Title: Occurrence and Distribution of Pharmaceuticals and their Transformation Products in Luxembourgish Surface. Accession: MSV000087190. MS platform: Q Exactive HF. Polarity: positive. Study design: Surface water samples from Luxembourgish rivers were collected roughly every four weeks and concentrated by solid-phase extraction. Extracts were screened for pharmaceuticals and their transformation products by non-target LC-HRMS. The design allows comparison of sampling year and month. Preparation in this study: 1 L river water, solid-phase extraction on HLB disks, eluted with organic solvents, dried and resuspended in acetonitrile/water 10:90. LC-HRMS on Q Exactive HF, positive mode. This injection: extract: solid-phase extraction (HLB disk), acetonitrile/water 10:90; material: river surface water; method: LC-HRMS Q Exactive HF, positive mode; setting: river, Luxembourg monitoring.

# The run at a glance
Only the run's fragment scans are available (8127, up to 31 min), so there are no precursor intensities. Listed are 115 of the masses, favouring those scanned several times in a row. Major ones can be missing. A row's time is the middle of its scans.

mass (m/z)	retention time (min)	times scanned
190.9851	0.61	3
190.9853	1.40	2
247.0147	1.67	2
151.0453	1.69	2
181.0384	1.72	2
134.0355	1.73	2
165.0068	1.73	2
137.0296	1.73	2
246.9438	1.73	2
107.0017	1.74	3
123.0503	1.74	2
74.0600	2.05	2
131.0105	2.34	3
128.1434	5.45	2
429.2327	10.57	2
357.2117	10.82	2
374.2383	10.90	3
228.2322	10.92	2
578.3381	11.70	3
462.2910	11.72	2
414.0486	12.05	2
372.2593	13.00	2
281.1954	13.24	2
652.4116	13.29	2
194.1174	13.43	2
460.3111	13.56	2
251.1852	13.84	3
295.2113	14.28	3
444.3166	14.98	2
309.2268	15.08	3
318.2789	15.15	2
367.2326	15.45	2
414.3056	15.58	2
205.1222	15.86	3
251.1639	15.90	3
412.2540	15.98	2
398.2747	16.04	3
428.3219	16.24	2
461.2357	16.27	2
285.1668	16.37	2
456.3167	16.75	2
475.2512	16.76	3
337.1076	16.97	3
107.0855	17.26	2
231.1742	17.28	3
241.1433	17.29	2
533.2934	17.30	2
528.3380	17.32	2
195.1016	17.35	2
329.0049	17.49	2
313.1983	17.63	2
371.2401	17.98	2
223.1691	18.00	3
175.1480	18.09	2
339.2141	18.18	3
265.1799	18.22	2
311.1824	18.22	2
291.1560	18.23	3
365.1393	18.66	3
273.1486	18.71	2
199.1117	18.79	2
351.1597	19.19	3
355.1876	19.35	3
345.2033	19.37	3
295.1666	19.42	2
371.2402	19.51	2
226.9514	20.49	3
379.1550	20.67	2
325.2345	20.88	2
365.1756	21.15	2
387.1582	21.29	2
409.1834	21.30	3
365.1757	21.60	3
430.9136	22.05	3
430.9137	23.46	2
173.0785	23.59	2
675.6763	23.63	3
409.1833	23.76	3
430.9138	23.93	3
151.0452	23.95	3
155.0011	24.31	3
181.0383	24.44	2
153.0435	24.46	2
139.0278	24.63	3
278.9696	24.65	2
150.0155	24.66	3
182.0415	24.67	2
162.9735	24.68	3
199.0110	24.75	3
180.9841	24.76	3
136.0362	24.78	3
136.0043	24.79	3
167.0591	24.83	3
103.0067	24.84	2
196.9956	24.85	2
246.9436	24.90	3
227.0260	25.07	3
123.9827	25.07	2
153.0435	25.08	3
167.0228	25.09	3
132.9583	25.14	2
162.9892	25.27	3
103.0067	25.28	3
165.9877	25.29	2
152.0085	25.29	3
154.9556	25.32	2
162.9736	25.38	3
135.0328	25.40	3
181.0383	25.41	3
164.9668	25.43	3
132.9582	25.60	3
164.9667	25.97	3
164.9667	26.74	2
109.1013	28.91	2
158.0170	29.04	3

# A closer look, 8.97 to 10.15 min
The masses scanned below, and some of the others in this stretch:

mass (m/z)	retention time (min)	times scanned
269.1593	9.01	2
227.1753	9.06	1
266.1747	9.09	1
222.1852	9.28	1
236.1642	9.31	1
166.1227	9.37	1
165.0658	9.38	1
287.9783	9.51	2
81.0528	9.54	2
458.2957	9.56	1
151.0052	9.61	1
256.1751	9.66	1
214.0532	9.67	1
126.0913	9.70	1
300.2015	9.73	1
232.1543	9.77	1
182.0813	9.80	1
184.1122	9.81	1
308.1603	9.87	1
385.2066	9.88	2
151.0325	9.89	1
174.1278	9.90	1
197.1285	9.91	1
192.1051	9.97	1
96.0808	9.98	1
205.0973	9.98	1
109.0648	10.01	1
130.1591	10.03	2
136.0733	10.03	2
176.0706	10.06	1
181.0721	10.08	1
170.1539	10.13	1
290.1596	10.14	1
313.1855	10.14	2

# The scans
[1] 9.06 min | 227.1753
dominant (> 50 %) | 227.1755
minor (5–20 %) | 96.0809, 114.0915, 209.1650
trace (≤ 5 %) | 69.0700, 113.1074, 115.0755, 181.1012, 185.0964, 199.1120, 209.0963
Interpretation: Composition C12H23N2O2+; not identified further.
Annotated peaks: 227.1755 C12H23N2O2+ (precursor) | 209.1650 C12H21N2O+ loss of H2O | 115.0755 C6H11O2+ | 114.0915 C6H12NO+ | 113.1074 C6H13N2+ | 96.0809 C6H10N+ | 69.0700 C5H9+

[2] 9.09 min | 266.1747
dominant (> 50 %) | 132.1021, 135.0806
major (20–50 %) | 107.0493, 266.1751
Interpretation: Composition C15H24NO3+; not identified further.
Annotated peaks: 266.1751 C15H24NO3+ (precursor) | 135.0806 C9H11O+ | 132.1021 C6H14NO2+ | 107.0493 C7H7O+

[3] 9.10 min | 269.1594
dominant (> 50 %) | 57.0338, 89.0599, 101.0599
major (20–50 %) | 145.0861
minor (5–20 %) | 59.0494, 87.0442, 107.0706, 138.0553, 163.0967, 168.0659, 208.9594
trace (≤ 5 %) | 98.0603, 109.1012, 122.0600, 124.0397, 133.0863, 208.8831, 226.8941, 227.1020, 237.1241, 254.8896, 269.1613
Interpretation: C11H25O7+; most likely C11H24O7 as [M+H]+. No structure assigned.
Ranked candidates for C11H24O7 [M+H]+: 1,3-bis[2-(2-hydroxyethoxy)ethoxy]propan-2-ol, OCCOCCOCC(O)COCCOCCO 0.20 | OCCOCCOCC(CO)OCCOCCO (in silico) 0.04 | other 0.76
Annotated peaks: 269.1613 C11H25O7+ (precursor) | 163.0967 C7H15O4+ | 145.0861 C7H13O3+ | 107.0706 C4H11O3+ | 101.0599 C5H9O2+ | 89.0599 C4H9O2+ | 87.0442 C4H7O2+ | 59.0494 C3H7O+ | 57.0338 C3H5O+

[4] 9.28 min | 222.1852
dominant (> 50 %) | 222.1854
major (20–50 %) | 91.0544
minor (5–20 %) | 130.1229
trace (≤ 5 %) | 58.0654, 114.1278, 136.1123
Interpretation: C14H24NO+; most likely C14H24NO as [M]+. No structure assigned. Class: Benzene and substituted derivatives.
Ranked candidates for C14H24NO [M]+: C[N+](C)(CCCCCO)Cc1ccccc1 (in silico) 0.19 | other 0.81
Annotated peaks: 222.1854 C14H24NO+ (precursor) | 136.1123 C9H14N+ loss of C5H10O | 130.1229 C7H16NO+ loss of C7H8 | 91.0544 C7H7+ | 58.0654 C3H8N+

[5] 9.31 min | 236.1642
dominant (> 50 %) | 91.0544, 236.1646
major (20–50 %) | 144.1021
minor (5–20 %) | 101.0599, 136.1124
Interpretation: C14H22NO2+; most likely C14H22NO2 as [M]+. No structure assigned.
Ranked candidates for C14H22NO2 [M]+: C[N+](C)(CCCCC(=O)O)Cc1ccccc1 (in silico) 0.17 | other 0.83
Annotated peaks: 236.1646 C14H22NO2+ (precursor) | 144.1021 C7H14NO2+ loss of C7H8 | 136.1124 C9H14N+ | 101.0599 C5H9O2+ | 91.0544 C7H7+

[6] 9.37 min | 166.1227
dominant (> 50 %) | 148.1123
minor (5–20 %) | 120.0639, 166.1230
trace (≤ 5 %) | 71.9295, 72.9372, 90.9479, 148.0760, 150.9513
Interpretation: Best ion formula, uncertain: C10H16NO+. This ion alone may not settle the call.
Annotated peaks: 166.1230 C10H16NO+ (precursor) | 148.1123 C10H14N+ loss of H2O

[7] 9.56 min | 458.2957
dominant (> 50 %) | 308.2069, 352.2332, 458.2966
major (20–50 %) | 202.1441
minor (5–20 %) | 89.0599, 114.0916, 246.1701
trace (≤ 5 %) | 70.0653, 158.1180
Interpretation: Best ion formula, uncertain: C20H44NO10+.
Annotated peaks: 458.2966 C20H44NO10+ (precursor) | 352.2332 C16H34NO7+ | 308.2069 C14H30NO6+ | 246.1701 C12H24NO4+ | 202.1441 C10H20NO3+ | 114.0916 C6H12NO+ | 89.0599 C4H9O2+

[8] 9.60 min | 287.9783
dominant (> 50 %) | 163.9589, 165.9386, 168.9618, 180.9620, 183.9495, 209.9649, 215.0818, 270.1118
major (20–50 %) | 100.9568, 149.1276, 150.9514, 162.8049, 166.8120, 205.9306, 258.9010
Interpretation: Reads as inorganic or metal-containing ion.

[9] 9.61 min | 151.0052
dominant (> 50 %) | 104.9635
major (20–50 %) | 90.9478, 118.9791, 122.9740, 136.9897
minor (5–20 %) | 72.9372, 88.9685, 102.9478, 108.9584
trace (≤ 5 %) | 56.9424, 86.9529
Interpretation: Reads as inorganic or metal-containing ion.

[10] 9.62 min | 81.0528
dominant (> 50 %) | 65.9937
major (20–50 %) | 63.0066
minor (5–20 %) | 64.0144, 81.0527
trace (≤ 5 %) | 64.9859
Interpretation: Best ion formula, uncertain: C5H6N+. What was isolated is the M+1 isotope of that ion.

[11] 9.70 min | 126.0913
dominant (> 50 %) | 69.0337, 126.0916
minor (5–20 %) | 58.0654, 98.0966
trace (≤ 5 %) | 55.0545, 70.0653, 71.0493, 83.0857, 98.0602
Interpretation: Composition C7H12NO+; not identified further.
Annotated peaks: 126.0916 C7H12NO+ (precursor) | 98.0966 C6H12N+ loss of CO | 98.0602 C5H8NO+ loss of C2H4 | 70.0653 C4H8N+ loss of C3H4O | 69.0337 C4H5O+ loss of C3H7N | 58.0654 C3H8N+ loss of C4H4O | 55.0545 C4H7+ loss of C3H5NO

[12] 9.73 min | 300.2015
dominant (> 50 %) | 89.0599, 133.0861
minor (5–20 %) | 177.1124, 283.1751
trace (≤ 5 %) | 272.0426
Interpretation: [M+NH4]+ of C12H26O7: Hexaethylene glycol, OCCOCCOCCOCCOCCOCCO, or an isomer much like it. Class: Organooxygen compounds.
Ranked candidates for C12H26O7 [M+NH4]+: Hexaethylene glycol, OCCOCCOCCOCCOCCOCCO 0.47 | other 0.53
Annotated peaks: 283.1751 C12H27O7+ loss of NH3 | 133.0861 C6H13O3+ | 89.0599 C4H9O2+

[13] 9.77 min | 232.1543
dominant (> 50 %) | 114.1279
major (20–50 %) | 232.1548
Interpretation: Composition C11H22NO4+; not identified further.
Annotated peaks: 232.1548 C11H22NO4+ (precursor) | 114.1279 C7H16N+

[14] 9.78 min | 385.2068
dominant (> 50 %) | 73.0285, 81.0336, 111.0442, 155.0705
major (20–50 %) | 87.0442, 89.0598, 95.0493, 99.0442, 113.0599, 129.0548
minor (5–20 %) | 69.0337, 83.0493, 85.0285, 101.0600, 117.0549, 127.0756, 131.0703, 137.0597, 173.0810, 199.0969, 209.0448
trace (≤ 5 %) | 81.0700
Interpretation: C16H33O10+; most likely C16H32O10 as [M+H]+. No structure assigned.
Annotated peaks: 209.0448 C10H9O5+ | 199.0969 C10H15O4+ | 173.0810 C8H13O4+ | 155.0705 C8H11O3+ | 137.0597 C8H9O2+ | 131.0703 C6H11O3+ | 129.0548 C6H9O3+ | 127.0756 C7H11O2+ | 117.0549 C5H9O3+ | 113.0599 C6H9O2+ | 111.0442 C6H7O2+ | 101.0600 C5H9O2+ | 99.0442 C5H7O2+ | 95.0493 C6H7O+ | 89.0598 C4H9O2+ | 87.0442 C4H7O2+ | 85.0285 C4H5O2+ | 83.0493 C5H7O+ | 81.0700 C6H9+ | 81.0336 C5H5O+ | 73.0285 C3H5O2+ | 69.0337 C4H5O+

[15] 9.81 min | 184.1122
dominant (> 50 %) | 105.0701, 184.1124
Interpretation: C13H14N+; most likely C13H14N as [M]+. No structure assigned.
Ranked candidates for C13H14N [M]+: 1-[(3-methylphenyl)methyl]pyridin-1-ium, Cc1cccc(C[n+]2ccccc2)c1 0.18 | 1-(2-phenylethyl)pyridin-1-ium, c1ccc(CC[n+]2ccccc2)cc1 0.14 | 1-[(2-methylphenyl)methyl]pyridin-1-ium, Cc1ccccc1C[n+]1ccccc1 0.08 | other 0.60
Annotated peaks: 184.1124 C13H14N+ (precursor) | 105.0701 C8H9+ loss of C5H5N

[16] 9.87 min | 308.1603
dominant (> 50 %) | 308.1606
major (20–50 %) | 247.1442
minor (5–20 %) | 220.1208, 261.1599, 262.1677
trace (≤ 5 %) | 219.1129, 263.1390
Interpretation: Formula only (level 4): C15H21N3O4, [M+H]+.
Annotated peaks: 308.1606 C15H22N3O4+ (precursor) | 247.1442 C14H19N2O2+ loss of CH3NO2 | 220.1208 C12H16N2O2+•

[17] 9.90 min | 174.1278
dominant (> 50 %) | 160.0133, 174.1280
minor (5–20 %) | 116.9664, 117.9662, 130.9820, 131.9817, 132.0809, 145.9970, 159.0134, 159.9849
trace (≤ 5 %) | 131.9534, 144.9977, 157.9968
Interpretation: Best ion formula, uncertain: C12H16N+. This ion alone may not settle the call. Much of the strong signal is not assigned to this ion.

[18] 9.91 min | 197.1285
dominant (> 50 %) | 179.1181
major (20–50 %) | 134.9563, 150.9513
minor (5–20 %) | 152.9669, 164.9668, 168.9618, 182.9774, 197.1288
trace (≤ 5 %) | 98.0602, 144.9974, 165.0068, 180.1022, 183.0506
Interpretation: C10H17N2O2+; most likely C10H16N2O2 as [M+H]+. No structure assigned.
Annotated peaks: 197.1288 C10H17N2O2+ (precursor) | 179.1181 C10H15N2O+ loss of H2O | 98.0602 C5H8NO+ loss of C5H9NO

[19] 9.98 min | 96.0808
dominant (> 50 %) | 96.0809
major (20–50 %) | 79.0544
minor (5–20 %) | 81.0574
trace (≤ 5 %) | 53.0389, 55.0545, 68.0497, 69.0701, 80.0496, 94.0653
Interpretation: Composition C6H10N+; not identified further.
Annotated peaks: 96.0809 C6H10N+ (precursor) | 79.0544 C6H7+ loss of NH3 | 69.0701 C5H9+ loss of HCN | 68.0497 C4H6N+ loss of C2H4 | 55.0545 C4H7+ loss of C2H3N

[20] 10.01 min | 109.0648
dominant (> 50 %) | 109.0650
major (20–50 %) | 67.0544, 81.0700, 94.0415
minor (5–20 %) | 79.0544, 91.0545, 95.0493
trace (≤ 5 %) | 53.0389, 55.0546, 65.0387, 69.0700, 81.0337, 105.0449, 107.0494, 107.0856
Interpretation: Composition C7H9O+; not identified further.
Annotated peaks: 109.0650 C7H9O+ (precursor) | 95.0493 C6H7O+ loss of CH2 | 94.0415 C6H6O+• | 91.0545 C7H7+ loss of H2O | 81.0700 C6H9+ loss of CO | 81.0337 C5H5O+ loss of C2H4 | 79.0544 C6H7+ loss of CH2O | 67.0544 C5H7+ loss of C2H2O | 65.0387 C5H5+ loss of C2H4O | 55.0546 C4H7+ loss of C3H2O | 53.0389 C4H5+ loss of C3H4O

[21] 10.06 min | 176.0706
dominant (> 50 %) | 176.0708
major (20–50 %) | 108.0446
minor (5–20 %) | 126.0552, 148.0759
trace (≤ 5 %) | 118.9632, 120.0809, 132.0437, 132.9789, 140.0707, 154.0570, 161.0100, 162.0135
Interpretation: Composition C10H10NO2+; not identified further.
Annotated peaks: 176.0708 C10H10NO2+ (precursor) | 148.0759 C9H10NO+ loss of CO | 126.0552 C6H8NO2+ loss of C4H2 | 120.0809 C8H10N+ loss of C2O2 | 108.0446 C6H6NO+ loss of C4H4O

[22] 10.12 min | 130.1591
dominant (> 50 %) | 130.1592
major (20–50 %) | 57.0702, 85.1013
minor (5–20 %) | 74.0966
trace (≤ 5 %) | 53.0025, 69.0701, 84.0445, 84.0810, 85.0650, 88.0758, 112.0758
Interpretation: Composition C8H20N+; not identified further. Class: Organonitrogen compounds.
Annotated peaks: 130.1592 C8H20N+ (precursor) | 85.1013 C6H13+ loss of C2H7N | 74.0966 C4H12N+ loss of C4H8 | 57.0702 C4H9+ loss of C4H11N

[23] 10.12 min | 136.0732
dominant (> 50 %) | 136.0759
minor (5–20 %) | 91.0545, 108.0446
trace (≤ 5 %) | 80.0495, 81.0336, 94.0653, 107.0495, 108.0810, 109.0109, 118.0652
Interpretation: Composition C8H10NO+; not identified further.
Annotated peaks: 136.0759 C8H10NO+ (precursor) | 118.0652 C8H8N+ loss of H2O | 108.0810 C7H10N+ loss of CO | 108.0446 C6H6NO+ loss of C2H4 | 107.0495 C7H7O+ loss of CH3N | 94.0653 C6H8N+ loss of C2H2O | 91.0545 C7H7+ loss of CH3NO | 81.0336 C5H5O+ loss of C3H5N | 80.0495 C5H6N+ loss of C3H4O

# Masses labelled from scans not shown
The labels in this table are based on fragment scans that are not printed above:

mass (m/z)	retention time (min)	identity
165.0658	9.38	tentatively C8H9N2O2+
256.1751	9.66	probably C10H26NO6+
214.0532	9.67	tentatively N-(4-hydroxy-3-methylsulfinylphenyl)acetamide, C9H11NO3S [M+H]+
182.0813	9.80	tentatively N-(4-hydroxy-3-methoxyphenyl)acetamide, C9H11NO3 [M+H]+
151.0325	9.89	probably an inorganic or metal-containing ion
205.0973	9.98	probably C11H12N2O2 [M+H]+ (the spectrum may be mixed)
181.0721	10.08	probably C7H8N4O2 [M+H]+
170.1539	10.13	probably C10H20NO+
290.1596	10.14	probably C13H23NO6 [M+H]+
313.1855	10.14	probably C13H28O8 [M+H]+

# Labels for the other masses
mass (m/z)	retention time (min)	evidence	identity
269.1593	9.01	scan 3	probably C11H24O7 [M+H]+
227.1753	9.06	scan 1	C12H23N2O2+
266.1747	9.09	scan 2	C15H24NO3+
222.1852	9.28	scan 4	probably C14H24NO [M]+
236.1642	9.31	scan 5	probably C14H22NO2 [M]+
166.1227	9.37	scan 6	tentatively C10H16NO+
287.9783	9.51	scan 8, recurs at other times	probably an inorganic or metal-containing ion (perhaps background, or a peak's tail)
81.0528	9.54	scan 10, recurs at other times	perhaps an isotope peak of C5H6N+ (perhaps background, or a peak's tail)
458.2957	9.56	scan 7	tentatively C20H44NO10+
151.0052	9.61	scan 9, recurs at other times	probably an inorganic or metal-containing ion (perhaps background, or a peak's tail)
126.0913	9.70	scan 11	C7H12NO+
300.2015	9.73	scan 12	Hexaethylene glycol or an isomer, C12H26O7 [M+NH4]+, usually a lab contaminant
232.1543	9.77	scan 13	C11H22NO4+
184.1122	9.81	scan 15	probably C13H14N [M]+
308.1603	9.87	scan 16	probably C15H21N3O4 [M+H]+
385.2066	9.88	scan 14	probably C16H32O10 [M+H]+
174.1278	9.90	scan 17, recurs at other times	tentatively C12H16N+ (the spectrum may be mixed) (perhaps background, or a peak's tail)
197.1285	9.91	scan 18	probably C10H16N2O2 [M+H]+
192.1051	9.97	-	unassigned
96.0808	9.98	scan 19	C6H10N+
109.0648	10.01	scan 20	C7H9O+
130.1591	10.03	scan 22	C8H20N+
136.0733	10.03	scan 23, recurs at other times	C8H10NO+ (perhaps background, or a peak's tail)
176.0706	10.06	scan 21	C10H10NO2+